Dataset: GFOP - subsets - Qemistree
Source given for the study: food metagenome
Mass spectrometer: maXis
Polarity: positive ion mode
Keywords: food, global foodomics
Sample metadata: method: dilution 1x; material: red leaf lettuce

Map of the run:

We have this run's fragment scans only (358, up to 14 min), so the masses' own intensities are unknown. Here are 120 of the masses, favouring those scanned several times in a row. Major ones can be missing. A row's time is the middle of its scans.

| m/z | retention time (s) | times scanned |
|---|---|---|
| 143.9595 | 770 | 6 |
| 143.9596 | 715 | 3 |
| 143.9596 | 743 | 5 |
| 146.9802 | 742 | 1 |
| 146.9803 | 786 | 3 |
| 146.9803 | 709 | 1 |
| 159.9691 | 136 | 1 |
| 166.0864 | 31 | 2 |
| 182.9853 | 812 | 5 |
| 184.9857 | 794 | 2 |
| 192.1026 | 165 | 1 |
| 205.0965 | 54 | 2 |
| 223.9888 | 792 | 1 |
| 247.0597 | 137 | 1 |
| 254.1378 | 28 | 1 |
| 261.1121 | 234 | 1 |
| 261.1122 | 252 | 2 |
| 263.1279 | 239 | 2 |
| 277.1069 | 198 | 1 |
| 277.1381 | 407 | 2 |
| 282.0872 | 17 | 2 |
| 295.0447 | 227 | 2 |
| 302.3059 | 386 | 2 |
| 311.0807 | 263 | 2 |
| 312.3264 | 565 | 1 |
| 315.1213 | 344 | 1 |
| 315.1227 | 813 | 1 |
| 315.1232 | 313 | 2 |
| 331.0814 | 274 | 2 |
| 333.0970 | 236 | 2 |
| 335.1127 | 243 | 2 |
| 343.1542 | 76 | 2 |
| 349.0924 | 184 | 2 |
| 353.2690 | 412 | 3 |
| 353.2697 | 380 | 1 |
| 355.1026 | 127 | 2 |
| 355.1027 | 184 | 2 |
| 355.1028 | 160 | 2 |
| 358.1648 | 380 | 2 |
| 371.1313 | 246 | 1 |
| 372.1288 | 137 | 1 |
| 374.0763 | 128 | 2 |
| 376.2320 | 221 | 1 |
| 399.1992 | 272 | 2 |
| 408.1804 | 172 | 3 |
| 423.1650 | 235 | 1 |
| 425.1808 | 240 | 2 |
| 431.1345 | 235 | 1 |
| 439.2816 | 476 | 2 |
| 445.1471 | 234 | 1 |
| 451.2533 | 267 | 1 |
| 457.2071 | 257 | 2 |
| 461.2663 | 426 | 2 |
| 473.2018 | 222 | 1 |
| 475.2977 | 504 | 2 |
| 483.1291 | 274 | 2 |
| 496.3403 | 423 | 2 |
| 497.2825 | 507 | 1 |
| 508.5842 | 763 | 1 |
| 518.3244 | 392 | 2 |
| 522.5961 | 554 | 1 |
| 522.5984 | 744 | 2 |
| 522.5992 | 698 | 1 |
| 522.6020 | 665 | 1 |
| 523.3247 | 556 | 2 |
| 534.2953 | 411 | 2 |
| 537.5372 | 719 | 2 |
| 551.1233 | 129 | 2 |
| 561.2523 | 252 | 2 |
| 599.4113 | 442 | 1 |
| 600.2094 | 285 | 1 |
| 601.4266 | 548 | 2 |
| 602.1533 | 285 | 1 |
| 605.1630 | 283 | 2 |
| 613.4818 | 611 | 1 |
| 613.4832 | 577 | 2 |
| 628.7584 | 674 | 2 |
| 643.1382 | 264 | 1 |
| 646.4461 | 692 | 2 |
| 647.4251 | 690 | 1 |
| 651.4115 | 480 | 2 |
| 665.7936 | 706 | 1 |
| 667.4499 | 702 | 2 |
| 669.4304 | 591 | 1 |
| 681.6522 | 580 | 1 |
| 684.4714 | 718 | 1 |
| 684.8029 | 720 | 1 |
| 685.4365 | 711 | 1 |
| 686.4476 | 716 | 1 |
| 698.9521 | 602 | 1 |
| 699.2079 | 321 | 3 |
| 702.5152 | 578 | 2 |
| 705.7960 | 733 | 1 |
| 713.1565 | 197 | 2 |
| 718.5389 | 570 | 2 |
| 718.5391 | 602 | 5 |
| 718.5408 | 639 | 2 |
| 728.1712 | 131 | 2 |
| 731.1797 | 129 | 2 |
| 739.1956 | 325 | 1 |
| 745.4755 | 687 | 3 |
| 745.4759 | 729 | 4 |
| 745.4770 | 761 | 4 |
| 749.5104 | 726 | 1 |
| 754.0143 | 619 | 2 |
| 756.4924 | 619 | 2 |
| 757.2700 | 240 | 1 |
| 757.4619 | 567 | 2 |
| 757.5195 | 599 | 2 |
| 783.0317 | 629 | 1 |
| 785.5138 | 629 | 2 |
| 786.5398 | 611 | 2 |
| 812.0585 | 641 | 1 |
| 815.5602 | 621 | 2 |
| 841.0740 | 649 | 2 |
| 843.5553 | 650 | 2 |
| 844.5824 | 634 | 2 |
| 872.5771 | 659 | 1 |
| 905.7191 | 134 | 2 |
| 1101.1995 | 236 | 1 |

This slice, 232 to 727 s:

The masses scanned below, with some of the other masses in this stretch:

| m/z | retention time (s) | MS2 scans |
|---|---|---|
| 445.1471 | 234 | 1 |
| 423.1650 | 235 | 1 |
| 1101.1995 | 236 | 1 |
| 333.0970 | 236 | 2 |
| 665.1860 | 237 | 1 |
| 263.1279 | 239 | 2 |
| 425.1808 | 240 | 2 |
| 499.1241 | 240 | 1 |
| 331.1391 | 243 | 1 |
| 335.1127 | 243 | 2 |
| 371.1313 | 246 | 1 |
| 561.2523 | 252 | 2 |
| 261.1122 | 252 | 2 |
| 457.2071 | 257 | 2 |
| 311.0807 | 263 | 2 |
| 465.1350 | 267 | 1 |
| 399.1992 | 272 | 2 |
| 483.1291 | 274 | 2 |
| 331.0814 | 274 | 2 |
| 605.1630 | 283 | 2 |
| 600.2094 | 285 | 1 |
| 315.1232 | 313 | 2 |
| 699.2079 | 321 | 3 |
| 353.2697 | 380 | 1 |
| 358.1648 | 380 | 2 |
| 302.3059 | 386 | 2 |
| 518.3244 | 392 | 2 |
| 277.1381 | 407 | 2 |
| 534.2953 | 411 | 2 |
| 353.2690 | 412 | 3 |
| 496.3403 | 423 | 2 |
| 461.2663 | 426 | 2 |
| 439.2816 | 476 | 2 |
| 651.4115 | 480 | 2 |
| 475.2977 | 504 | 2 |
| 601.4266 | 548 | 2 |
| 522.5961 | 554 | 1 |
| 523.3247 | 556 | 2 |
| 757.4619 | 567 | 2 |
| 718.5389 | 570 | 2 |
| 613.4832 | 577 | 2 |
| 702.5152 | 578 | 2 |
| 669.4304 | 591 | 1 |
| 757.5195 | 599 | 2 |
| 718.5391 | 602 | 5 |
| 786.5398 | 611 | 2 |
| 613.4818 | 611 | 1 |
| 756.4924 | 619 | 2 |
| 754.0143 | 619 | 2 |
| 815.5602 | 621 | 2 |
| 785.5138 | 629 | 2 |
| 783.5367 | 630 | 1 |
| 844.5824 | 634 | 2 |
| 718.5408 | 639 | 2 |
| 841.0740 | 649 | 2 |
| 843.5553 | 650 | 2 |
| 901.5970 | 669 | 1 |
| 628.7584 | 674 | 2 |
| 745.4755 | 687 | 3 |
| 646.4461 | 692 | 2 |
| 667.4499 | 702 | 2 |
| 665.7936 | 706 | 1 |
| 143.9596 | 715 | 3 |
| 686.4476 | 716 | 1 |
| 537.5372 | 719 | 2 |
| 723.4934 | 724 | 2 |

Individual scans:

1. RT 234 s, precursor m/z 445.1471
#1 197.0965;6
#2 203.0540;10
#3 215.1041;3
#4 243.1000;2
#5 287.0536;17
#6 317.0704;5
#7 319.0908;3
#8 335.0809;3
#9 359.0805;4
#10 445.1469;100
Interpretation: Composition C21H26NaO9+; not identified further. This ion alone may not settle the call.

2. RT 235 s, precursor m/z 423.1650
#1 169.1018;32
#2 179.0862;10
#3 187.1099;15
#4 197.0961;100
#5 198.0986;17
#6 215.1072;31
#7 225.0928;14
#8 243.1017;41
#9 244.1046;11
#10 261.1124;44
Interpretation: Likely formula C21H26O9 ([M+H]+, ion C21H27O9+). Likely class: Prenol lipids.
Fragment ions:
- 169.1018: C13H13+
- 179.0862: C14H11+
- 197.0961: C14H13O+
- 215.1072: C14H15O2+
- 243.1017: C15H15O3+
- 261.1124: C15H17O4+

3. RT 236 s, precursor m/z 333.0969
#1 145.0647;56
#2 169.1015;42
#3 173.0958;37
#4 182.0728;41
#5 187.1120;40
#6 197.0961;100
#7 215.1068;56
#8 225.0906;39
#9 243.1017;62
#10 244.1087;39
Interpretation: Composition C17H17O7+; not identified further.
Fragment ions:
- 145.0647: C10H9O+
- 169.1015: C13H13+
- 173.0958: C12H13O+
- 182.0728: C13H10O+•
- 187.1120: C13H15O+
- 197.0961: C14H13O+
- 215.1068: C14H15O2+
- 225.0906: C15H13O2+
- 243.1017: C15H15O3+ loss of C2H2O4
- 244.1087: C15H16O3+•

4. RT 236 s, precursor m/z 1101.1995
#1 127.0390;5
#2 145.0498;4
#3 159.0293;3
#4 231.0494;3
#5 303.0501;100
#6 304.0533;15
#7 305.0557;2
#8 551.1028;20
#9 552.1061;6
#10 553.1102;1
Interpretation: Composition C48H45O30+; not identified further. Likely class: Flavonoids.
Fragment ions:
- 127.0390: C6H7O3+
- 303.0501: C15H11O7+

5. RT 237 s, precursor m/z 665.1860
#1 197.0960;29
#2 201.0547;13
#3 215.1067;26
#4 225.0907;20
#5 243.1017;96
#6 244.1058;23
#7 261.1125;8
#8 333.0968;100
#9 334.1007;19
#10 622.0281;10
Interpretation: Likely formula C17H16O7 ([2M+H]+, ion C34H33O14+). This ion alone may not settle the call.
Fragment ions:
- 197.0960: C14H13O+
- 201.0547: C12H9O3+
- 215.1067: C14H15O2+
- 225.0907: C15H13O2+
- 243.1017: C15H15O3+
- 261.1125: C15H17O4+
- 333.0968: C17H17O7+

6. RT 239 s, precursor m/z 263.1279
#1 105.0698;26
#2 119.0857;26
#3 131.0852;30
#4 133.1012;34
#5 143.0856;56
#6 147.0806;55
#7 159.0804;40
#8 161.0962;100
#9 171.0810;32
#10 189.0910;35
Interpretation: Composition C15H19O4+; not identified further. Likely class: Prenol lipids.
Fragment ions:
- 105.0698: C8H9+
- 119.0857: C9H11+
- 131.0852: C10H11+
- 133.1012: C10H13+
- 143.0856: C11H11+
- 147.0806: C10H11O+
- 159.0804: C11H11O+
- 161.0962: C11H13O+
- 171.0810: C12H11O+ loss of C3H8O3
- 189.0910: C12H13O2+ loss of C3H6O2

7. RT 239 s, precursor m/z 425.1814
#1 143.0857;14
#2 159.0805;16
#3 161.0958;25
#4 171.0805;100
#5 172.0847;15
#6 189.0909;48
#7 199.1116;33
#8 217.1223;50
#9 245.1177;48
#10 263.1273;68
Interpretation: Likely formula C21H28O9 ([M+H]+, ion C21H29O9+).
Fragment ions:
- 143.0857: C11H11+
- 159.0805: C11H11O+
- 161.0958: C11H13O+
- 171.0805: C12H11O+
- 189.0909: C12H13O2+
- 199.1116: C14H15O+
- 217.1223: C14H17O2+
- 245.1177: C15H17O3+
- 263.1273: C15H19O4+

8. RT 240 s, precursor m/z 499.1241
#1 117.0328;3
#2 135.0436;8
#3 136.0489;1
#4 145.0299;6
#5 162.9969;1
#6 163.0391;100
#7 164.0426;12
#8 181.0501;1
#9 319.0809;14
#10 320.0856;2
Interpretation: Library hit: Isochlorogenic acid A; C25H24O12; [M+H-H2O]+; O=C(C=Cc1ccc(O)c(O)c1)OC1CC(O)(C(=O)O)CC(OC(=O)C=Cc2ccc(O)c(O)c2)C1O. The isomer Cynarin (O=C(C=Cc1ccc(O)c(O)c1)OC1CC(OC(=O)C=Cc2ccc(O)c(O)c2)(C(=O)O)CC(O)C1O) fits about as well.
Fragment ions:
- 117.0328: C8H5O+
- 135.0436: C8H7O2+
- 163.0391: C9H7O3+
- 181.0501: C9H9O4+
- 319.0809: C16H15O7+

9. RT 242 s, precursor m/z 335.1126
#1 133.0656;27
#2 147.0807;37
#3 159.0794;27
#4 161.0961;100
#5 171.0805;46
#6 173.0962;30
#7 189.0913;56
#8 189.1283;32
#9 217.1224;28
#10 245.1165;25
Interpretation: Likely formula C17H18O7 ([M+H]+, ion C17H19O7+).
Possible structures for C17H18O7 [M+H]+ (probability):
- 11beta,13-dihydro-8-deoxylactucin 15-oxalate, CC1=C2C(=O)C=C(COC(=O)C(=O)O)C2C2OC(=O)C(C)C2CC1 (0.45)
- none of these (0.55)
Fragment ions:
- 133.0656: C9H9O+
- 147.0807: C10H11O+
- 161.0961: C11H13O+
- 171.0805: C12H11O+
- 173.0962: C12H13O+
- 189.0913: C12H13O2+
- 189.1283: C13H17O+
- 217.1224: C14H17O2+
- 245.1165: C15H17O3+ loss of C2H2O4

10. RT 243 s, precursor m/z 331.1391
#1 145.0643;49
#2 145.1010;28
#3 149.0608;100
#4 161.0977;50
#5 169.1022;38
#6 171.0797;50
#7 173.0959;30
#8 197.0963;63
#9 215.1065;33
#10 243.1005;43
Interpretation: Ion formula probably C15H23O8+.
Fragment ions:
- 145.0643: C10H9O+
- 145.1010: C11H13+
- 149.0608: C9H9O2+
- 169.1022: C13H13+
- 171.0797: C12H11O+
- 173.0959: C12H13O+
- 197.0963: C14H13O+
- 215.1065: C14H15O2+

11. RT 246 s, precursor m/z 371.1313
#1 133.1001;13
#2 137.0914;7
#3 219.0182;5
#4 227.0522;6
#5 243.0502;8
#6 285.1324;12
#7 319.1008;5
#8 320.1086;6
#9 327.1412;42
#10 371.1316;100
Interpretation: Likely formula C15H24O9 ([M+Na]+, ion C15H24NaO9+).
Possible structures for C15H24O9 [M+Na]+ (probability):
- CCC=CCCOC1OC(COC(=O)CC(=O)O)C(O)C(O)C1O (0.45)
- none of these (0.55)
Fragment ions:
- 227.0522: C8H12NaO6+
- 243.0502: C10H11O7+
- 285.1324: C14H21O6+ loss of CH3NaO3
- 319.1008: C11H20NaO9+ loss of C4H4
- 327.1412: C14H24NaO7+ loss of CO2
- 371.1316: C15H24NaO9+ (precursor)

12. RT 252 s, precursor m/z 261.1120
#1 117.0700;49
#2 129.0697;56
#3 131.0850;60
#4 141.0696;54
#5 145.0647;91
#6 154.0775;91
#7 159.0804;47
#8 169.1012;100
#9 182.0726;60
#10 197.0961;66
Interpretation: Composition C15H17O4+; not identified further.
Fragment ions:
- 117.0700: C9H9+
- 129.0697: C10H9+
- 131.0850: C10H11+
- 141.0696: C11H9+
- 145.0647: C10H9O+
- 154.0775: C12H10+•
- 159.0804: C11H11O+
- 169.1012: C13H13+ loss of C2H4O4
- 182.0726: C13H10O+•
- 197.0961: C14H13O+ loss of CH2O2 + H2O

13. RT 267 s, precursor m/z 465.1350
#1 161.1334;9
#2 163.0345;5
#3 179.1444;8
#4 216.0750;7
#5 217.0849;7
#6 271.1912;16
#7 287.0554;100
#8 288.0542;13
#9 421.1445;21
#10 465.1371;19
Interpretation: Ion formula probably C20H26NaO11+. This scan alone may not settle the call.

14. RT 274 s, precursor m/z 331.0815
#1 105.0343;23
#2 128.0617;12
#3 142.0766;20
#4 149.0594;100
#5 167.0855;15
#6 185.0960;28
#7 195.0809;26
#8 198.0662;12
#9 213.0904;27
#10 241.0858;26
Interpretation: Ion formula probably C17H15O7+.
Fragment ions:
- 105.0343: C7H5O+
- 128.0617: C10H8+•
- 149.0594: C9H9O2+
- 167.0855: C13H11+
- 185.0960: C13H13O+
- 195.0809: C14H11O+
- 213.0904: C14H13O2+
- 241.0858: C15H13O3+ loss of C2H2O4

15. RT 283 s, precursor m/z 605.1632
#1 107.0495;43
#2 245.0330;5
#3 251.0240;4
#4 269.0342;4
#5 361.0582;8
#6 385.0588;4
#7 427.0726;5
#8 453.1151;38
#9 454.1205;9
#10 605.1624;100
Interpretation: Likely formula C30H30O12 ([M+Na]+, ion C30H30NaO12+).
Possible structures for C30H30O12 [M+Na]+ (probability):
- 2,3,4-tris-O-[(4-hydroxyphenyl)acetyl]-glucopyranose, O=C(Cc1ccc(O)cc1)OC1C(O)OC(CO)C(OC(=O)Cc2ccc(O)cc2)C1OC(=O)Cc1ccc(O)cc1 (0.17)
- O=C(Cc1ccc(O)cc1)OC1C(O)C(O)C(O)C(OC(=O)Cc2ccc(O)cc2)C1OC(=O)Cc1ccc(O)cc1 (0.08)
- O=C(Cc1ccc(O)cc1)OC1C(O)C(O)C(OC(=O)Cc2ccc(O)cc2)C(OC(=O)Cc2ccc(O)cc2)C1O (0.05)
- none of these (0.70)
Fragment ions:
- 107.0495: C7H7O+
- 453.1151: C22H22NaO9+
- 605.1624: C30H30NaO12+ (precursor)

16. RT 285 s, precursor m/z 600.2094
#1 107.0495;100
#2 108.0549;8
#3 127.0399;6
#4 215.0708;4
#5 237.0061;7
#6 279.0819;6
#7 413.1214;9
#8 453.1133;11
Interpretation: Appears at about the same time as scan 15, and together they fit one molecule, C30H30O12, as [M+Na]+ there and [M+NH4]+ here. So this ion is probably C30H34NO12+.
Possible structures for C30H30O12 [M+NH4]+ (probability):
- O=C(Cc1ccc(O)cc1)OC1C(O)C(O)C(OC(=O)Cc2ccc(O)cc2)C(OC(=O)Cc2ccc(O)cc2)C1O (0.12)
- 2,3,4-tris-O-[(4-hydroxyphenyl)acetyl]-glucopyranose, O=C(Cc1ccc(O)cc1)OC1C(O)OC(CO)C(OC(=O)Cc2ccc(O)cc2)C1OC(=O)Cc1ccc(O)cc1 (0.10)
- O=C(Cc1ccc(O)cc1)OC1C(O)C(O)C(O)C(OC(=O)Cc2ccc(O)cc2)C1OC(=O)Cc1ccc(O)cc1 (0.08)
- none of these (0.70)
Fragment ions:
- 107.0495: C7H7O+
- 127.0399: C6H7O3+
- 215.0708: C13H11O3+

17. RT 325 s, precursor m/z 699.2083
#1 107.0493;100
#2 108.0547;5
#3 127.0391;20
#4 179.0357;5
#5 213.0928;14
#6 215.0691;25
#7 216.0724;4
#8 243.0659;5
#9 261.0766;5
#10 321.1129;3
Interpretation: By mass alone: 127.0391 C6H7O3+, 107.0493 C7H7O+. No formula scored well. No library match.

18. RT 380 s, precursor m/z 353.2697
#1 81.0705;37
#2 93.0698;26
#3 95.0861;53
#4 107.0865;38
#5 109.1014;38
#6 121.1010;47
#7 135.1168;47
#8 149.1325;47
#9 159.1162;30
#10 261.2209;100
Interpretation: Composition C21H37O4+; not identified further. Likely class: Fatty Acyls.
Fragment ions:
- 81.0705: C6H9+
- 93.0698: C7H9+
- 95.0861: C7H11+
- 107.0865: C8H11+
- 109.1014: C8H13+
- 121.1010: C9H13+
- 135.1168: C10H15+
- 149.1325: C11H17+
- 159.1162: C12H15+
- 261.2209: C18H29O+ loss of C3H8O3

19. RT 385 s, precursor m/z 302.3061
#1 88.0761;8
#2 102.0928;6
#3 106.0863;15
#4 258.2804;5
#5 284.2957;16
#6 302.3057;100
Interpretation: Composition C18H40NO2+; not identified further.
Fragment ions:
- 284.2957: C18H38NO+ loss of H2O
- 302.3057: C18H40NO2+ (precursor)

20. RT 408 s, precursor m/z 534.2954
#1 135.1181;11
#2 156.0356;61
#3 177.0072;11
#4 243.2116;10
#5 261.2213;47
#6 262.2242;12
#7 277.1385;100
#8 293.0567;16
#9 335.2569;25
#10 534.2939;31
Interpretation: No formula scored well. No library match.

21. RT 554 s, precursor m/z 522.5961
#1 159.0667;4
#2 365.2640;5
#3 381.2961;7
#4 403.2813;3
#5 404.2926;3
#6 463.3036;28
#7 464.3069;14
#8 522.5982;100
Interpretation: Ion formula probably C36H76N+. This scan alone may not settle the call.

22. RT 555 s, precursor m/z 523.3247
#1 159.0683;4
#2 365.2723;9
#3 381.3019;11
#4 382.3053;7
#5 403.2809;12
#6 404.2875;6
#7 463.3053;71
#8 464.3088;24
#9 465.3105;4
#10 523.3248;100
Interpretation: Tentatively 2,3-diacetyloxypropyl 12-acetyloxyoctadecanoate, CCCCCCC(CCCCCCCCCCC(=O)OCC(COC(C)=O)OC(C)=O)OC(C)=O or a related isomer (C27H48O8, [M+Na]+).
Possible structures for C27H48O8 [M+Na]+ (probability):
- 2,3-diacetyloxypropyl 12-acetyloxyoctadecanoate, CCCCCCC(CCCCCCCCCCC(=O)OCC(COC(C)=O)OC(C)=O)OC(C)=O (0.37)
- 1,3-diacetyloxypropan-2-yl 12-acetyloxyoctadecanoate, CCCCCCC(CCCCCCCCCCC(=O)OC(COC(C)=O)COC(C)=O)OC(C)=O (0.07)
- CCCCCCCC(CCCCCCCCCC(=O)OCC(COC(C)=O)OC(C)=O)OC(C)=O (0.06)
- 2,3-diacetyloxypropyl 3-acetyloxyoctadecanoate, CCCCCCCCCCCCCCCC(CC(=O)OCC(COC(C)=O)OC(C)=O)OC(C)=O (0.03)
- none of these (0.47)
Fragment ions:
- 403.2809: C23H40NaO4+
- 463.3053: C27H43O6+
- 523.3248: C27H48NaO8+ (precursor)

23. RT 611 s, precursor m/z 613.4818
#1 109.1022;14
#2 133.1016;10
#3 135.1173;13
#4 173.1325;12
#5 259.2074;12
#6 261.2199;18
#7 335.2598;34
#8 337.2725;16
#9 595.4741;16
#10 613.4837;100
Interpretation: Composition C39H65O5+; not identified further.
Fragment ions:
- 109.1022: C8H13+
- 133.1016: C10H13+
- 135.1173: C10H15+
- 173.1325: C13H17+
- 595.4741: C39H63O4+ loss of H2O
- 613.4837: C39H65O5+ (precursor)

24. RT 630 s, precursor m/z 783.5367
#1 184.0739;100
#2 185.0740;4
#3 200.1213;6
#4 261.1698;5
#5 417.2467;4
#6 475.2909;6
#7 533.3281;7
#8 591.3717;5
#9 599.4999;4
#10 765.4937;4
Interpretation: Ion formula probably C43H77NO9P+. The selected precursor is its M+1 isotope peak.

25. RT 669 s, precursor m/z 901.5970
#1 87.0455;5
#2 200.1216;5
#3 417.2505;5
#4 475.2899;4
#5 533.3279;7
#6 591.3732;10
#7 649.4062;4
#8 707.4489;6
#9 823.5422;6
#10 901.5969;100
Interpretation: No formula scored well. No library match.

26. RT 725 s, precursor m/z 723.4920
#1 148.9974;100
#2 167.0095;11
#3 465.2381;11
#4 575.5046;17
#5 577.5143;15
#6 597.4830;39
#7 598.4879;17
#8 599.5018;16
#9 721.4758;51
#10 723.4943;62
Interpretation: Likely formula C39H73O8P ([M+Na]+, ion C39H73NaO8P+). Likely class: Glycerophospholipids.
Possible structures for C39H73O8P [M+Na]+ (probability):
- 1-palmitoyl-2-linoleoyl-glycero-3-phosphoethanol, CCCCCC=CCC=CCCCCCCCC(=O)OC(COC(=O)CCCCCCCCCCCCCCC)COP(=O)(O)OCC (0.26)
- CCCCCC=CCC=CCCCCCCCC(=O)OCC(COP(=O)(O)OCC)OC(=O)CCCCCCCCCCCCCCC (0.12)
- CCCCCC=CCC=CCCCCCCCC(=O)OC(COC(=O)C(C)CCCCCCCCCCCCC)COP(=O)(O)OCC (0.08)
- CCCCC=CCCCCCCCC(=O)OCC(COP(=O)(O)OCC)OC(=O)CCCCCCCCCC=CCCCCCCCC (0.06)
- none of these (0.48)
Fragment ions:
- 148.9974: C2H7NaO4P+
- 465.2381: C23H39NaO6P+
- 575.5046: C37H67O4+
- 599.5018: C37H68NaO4+
- 723.4943: C39H73NaO8P+ (precursor)

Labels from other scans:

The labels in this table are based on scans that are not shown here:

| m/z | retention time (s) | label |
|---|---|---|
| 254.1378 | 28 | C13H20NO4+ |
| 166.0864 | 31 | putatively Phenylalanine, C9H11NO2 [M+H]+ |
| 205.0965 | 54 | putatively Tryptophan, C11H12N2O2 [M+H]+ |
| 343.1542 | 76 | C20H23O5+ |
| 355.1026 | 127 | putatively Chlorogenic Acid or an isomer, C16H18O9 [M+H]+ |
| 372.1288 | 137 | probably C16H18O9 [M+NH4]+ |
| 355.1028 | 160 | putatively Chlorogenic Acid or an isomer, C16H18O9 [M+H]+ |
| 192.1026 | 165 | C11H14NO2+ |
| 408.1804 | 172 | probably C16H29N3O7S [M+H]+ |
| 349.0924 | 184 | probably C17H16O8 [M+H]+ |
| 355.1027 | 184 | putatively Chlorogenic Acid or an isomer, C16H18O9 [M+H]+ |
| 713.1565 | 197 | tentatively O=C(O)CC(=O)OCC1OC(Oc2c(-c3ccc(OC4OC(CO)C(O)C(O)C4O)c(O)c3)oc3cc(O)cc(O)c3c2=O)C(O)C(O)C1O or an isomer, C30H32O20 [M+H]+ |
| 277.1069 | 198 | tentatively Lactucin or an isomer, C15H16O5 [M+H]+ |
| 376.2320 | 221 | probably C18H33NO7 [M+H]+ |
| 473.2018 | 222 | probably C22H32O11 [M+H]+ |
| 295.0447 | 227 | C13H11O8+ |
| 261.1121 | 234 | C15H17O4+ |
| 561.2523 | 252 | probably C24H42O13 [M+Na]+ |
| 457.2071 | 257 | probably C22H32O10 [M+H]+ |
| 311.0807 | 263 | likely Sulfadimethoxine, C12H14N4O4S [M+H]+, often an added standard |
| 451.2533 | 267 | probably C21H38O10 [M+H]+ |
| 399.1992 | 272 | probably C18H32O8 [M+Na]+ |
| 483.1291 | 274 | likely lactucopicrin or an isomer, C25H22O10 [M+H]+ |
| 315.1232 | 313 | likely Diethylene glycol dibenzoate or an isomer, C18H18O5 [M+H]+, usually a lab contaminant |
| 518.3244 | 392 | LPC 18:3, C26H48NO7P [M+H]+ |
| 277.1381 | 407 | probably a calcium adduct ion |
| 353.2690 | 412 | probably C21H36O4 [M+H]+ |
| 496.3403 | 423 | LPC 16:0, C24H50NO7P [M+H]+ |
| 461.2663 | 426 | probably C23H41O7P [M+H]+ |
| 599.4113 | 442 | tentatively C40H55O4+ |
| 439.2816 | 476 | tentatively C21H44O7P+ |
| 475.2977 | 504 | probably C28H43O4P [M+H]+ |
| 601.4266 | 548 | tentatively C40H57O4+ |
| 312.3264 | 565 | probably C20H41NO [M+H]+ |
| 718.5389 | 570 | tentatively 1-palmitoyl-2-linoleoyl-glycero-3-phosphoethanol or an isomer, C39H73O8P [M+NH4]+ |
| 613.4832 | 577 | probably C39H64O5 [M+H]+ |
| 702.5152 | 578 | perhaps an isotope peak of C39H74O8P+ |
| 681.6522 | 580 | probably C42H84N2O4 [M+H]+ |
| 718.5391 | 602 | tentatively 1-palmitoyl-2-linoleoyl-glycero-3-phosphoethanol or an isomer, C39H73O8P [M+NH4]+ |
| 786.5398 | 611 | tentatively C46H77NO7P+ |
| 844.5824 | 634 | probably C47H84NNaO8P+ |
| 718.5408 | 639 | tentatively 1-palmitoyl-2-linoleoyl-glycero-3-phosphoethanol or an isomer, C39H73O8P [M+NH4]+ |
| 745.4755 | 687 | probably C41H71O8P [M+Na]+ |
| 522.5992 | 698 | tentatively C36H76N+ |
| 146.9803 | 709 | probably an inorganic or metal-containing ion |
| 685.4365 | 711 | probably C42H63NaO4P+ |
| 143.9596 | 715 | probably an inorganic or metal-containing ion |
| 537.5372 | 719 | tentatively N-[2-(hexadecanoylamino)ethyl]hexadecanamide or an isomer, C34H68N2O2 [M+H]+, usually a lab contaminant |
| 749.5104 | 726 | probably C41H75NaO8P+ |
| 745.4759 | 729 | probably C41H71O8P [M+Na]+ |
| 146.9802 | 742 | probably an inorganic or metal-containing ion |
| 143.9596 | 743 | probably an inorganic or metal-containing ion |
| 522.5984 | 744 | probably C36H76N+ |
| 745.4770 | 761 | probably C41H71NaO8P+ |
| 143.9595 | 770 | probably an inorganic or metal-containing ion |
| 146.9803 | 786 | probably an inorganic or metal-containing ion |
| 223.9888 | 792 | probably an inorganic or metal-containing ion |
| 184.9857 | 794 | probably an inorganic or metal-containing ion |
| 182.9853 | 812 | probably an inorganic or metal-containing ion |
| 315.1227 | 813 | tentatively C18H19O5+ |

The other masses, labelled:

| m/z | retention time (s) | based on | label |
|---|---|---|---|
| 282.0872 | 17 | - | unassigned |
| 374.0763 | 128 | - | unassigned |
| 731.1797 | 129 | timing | probably [2M+Na]+ of the molecule that gives 355.1026 (putatively Chlorogenic Acid or an isomer) |
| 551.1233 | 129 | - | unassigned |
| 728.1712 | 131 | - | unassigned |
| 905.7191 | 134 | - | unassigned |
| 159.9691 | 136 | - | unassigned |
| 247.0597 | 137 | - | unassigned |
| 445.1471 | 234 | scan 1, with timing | probably [M+Na]+ of the molecule that gives 423.1650 (C21H26O9) |
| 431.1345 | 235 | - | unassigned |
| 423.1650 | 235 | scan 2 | probably C21H26O9 [M+H]+ |
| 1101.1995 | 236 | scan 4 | C48H45O30+ |
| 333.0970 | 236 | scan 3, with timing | probably [M+H]+ of the molecule that gives 665.1860 (C17H16O7) |
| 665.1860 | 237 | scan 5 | probably C17H16O7 [2M+H]+ |
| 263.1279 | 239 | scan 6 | C15H19O4+ |
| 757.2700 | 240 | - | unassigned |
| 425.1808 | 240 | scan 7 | probably C21H28O9 [M+H]+ |
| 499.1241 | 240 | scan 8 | putatively Isochlorogenic acid A or an isomer, C25H24O12 [M+H-H2O]+ |
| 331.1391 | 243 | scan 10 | tentatively C15H23O8+ |
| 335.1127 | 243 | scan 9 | probably C17H18O7 [M+H]+ |
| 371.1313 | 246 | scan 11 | probably C15H24O9 [M+Na]+ |
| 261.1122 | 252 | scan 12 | C15H17O4+ |
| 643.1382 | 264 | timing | probably [2M+Na]+ of the molecule that gives 311.0807 (likely Sulfadimethoxine), often an added standard |
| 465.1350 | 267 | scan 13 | tentatively C20H26NaO11+ |
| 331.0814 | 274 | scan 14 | tentatively C17H15O7+ |
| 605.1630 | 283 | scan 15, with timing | probably [M+Na]+ of the molecule that gives 600.2094 (C30H30O12) |
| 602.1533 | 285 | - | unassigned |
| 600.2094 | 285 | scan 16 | probably C30H30O12 [M+NH4]+ |
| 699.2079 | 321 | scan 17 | unassigned |
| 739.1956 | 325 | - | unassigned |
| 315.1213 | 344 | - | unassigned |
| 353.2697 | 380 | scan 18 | C21H37O4+ |
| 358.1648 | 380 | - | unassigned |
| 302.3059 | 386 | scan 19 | C18H40NO2+ |
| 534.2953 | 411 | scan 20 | unassigned |
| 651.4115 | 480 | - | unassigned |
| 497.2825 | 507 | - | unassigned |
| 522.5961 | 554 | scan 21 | tentatively C36H76N+ |
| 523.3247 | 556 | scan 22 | tentatively 2,3-diacetyloxypropyl 12-acetyloxyoctadecanoate or an isomer, C27H48O8 [M+Na]+ |
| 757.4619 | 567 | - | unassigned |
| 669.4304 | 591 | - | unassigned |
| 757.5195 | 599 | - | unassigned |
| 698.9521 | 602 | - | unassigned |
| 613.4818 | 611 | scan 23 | C39H65O5+ |
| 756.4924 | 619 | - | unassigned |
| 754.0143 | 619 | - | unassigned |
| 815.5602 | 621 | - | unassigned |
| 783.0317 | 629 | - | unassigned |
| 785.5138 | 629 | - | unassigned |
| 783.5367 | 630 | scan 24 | perhaps an isotope peak of C43H77NO9P+ |
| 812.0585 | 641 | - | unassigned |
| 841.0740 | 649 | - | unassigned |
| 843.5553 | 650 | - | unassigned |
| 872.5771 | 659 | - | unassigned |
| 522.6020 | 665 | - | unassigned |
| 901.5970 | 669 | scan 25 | unassigned |
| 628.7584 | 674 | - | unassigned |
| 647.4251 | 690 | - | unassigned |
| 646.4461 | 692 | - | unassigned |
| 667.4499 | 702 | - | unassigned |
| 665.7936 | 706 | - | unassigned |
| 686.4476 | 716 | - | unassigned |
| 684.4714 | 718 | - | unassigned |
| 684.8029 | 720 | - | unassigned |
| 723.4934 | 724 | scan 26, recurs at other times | probably C39H73O8P [M+Na]+ (perhaps background, or a peak's tail) |
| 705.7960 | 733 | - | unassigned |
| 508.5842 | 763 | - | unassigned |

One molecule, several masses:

- At 127 s, 2 masses probably come from one molecule, putatively Chlorogenic Acid or an isomer (C16H18O9): 355.1026 [M+H]+ and 731.1797 [2M+Na]+.
- At 235 s, 2 masses probably come from one molecule, C21H26O9: 423.1650 [M+H]+ and 445.1471 [M+Na]+.
- At 237 s, 2 masses probably come from one molecule, C17H16O7: 665.1860 [2M+H]+ and 333.0970 [M+H]+.
- At 263 s, 2 masses probably come from one molecule, likely Sulfadimethoxine (C12H14N4O4S), often an added standard: 311.0807 [M+H]+ and 643.1382 [2M+Na]+.
- At 285 s, 2 masses probably come from one molecule, C30H30O12: 600.2094 [M+NH4]+ and 605.1630 [M+Na]+.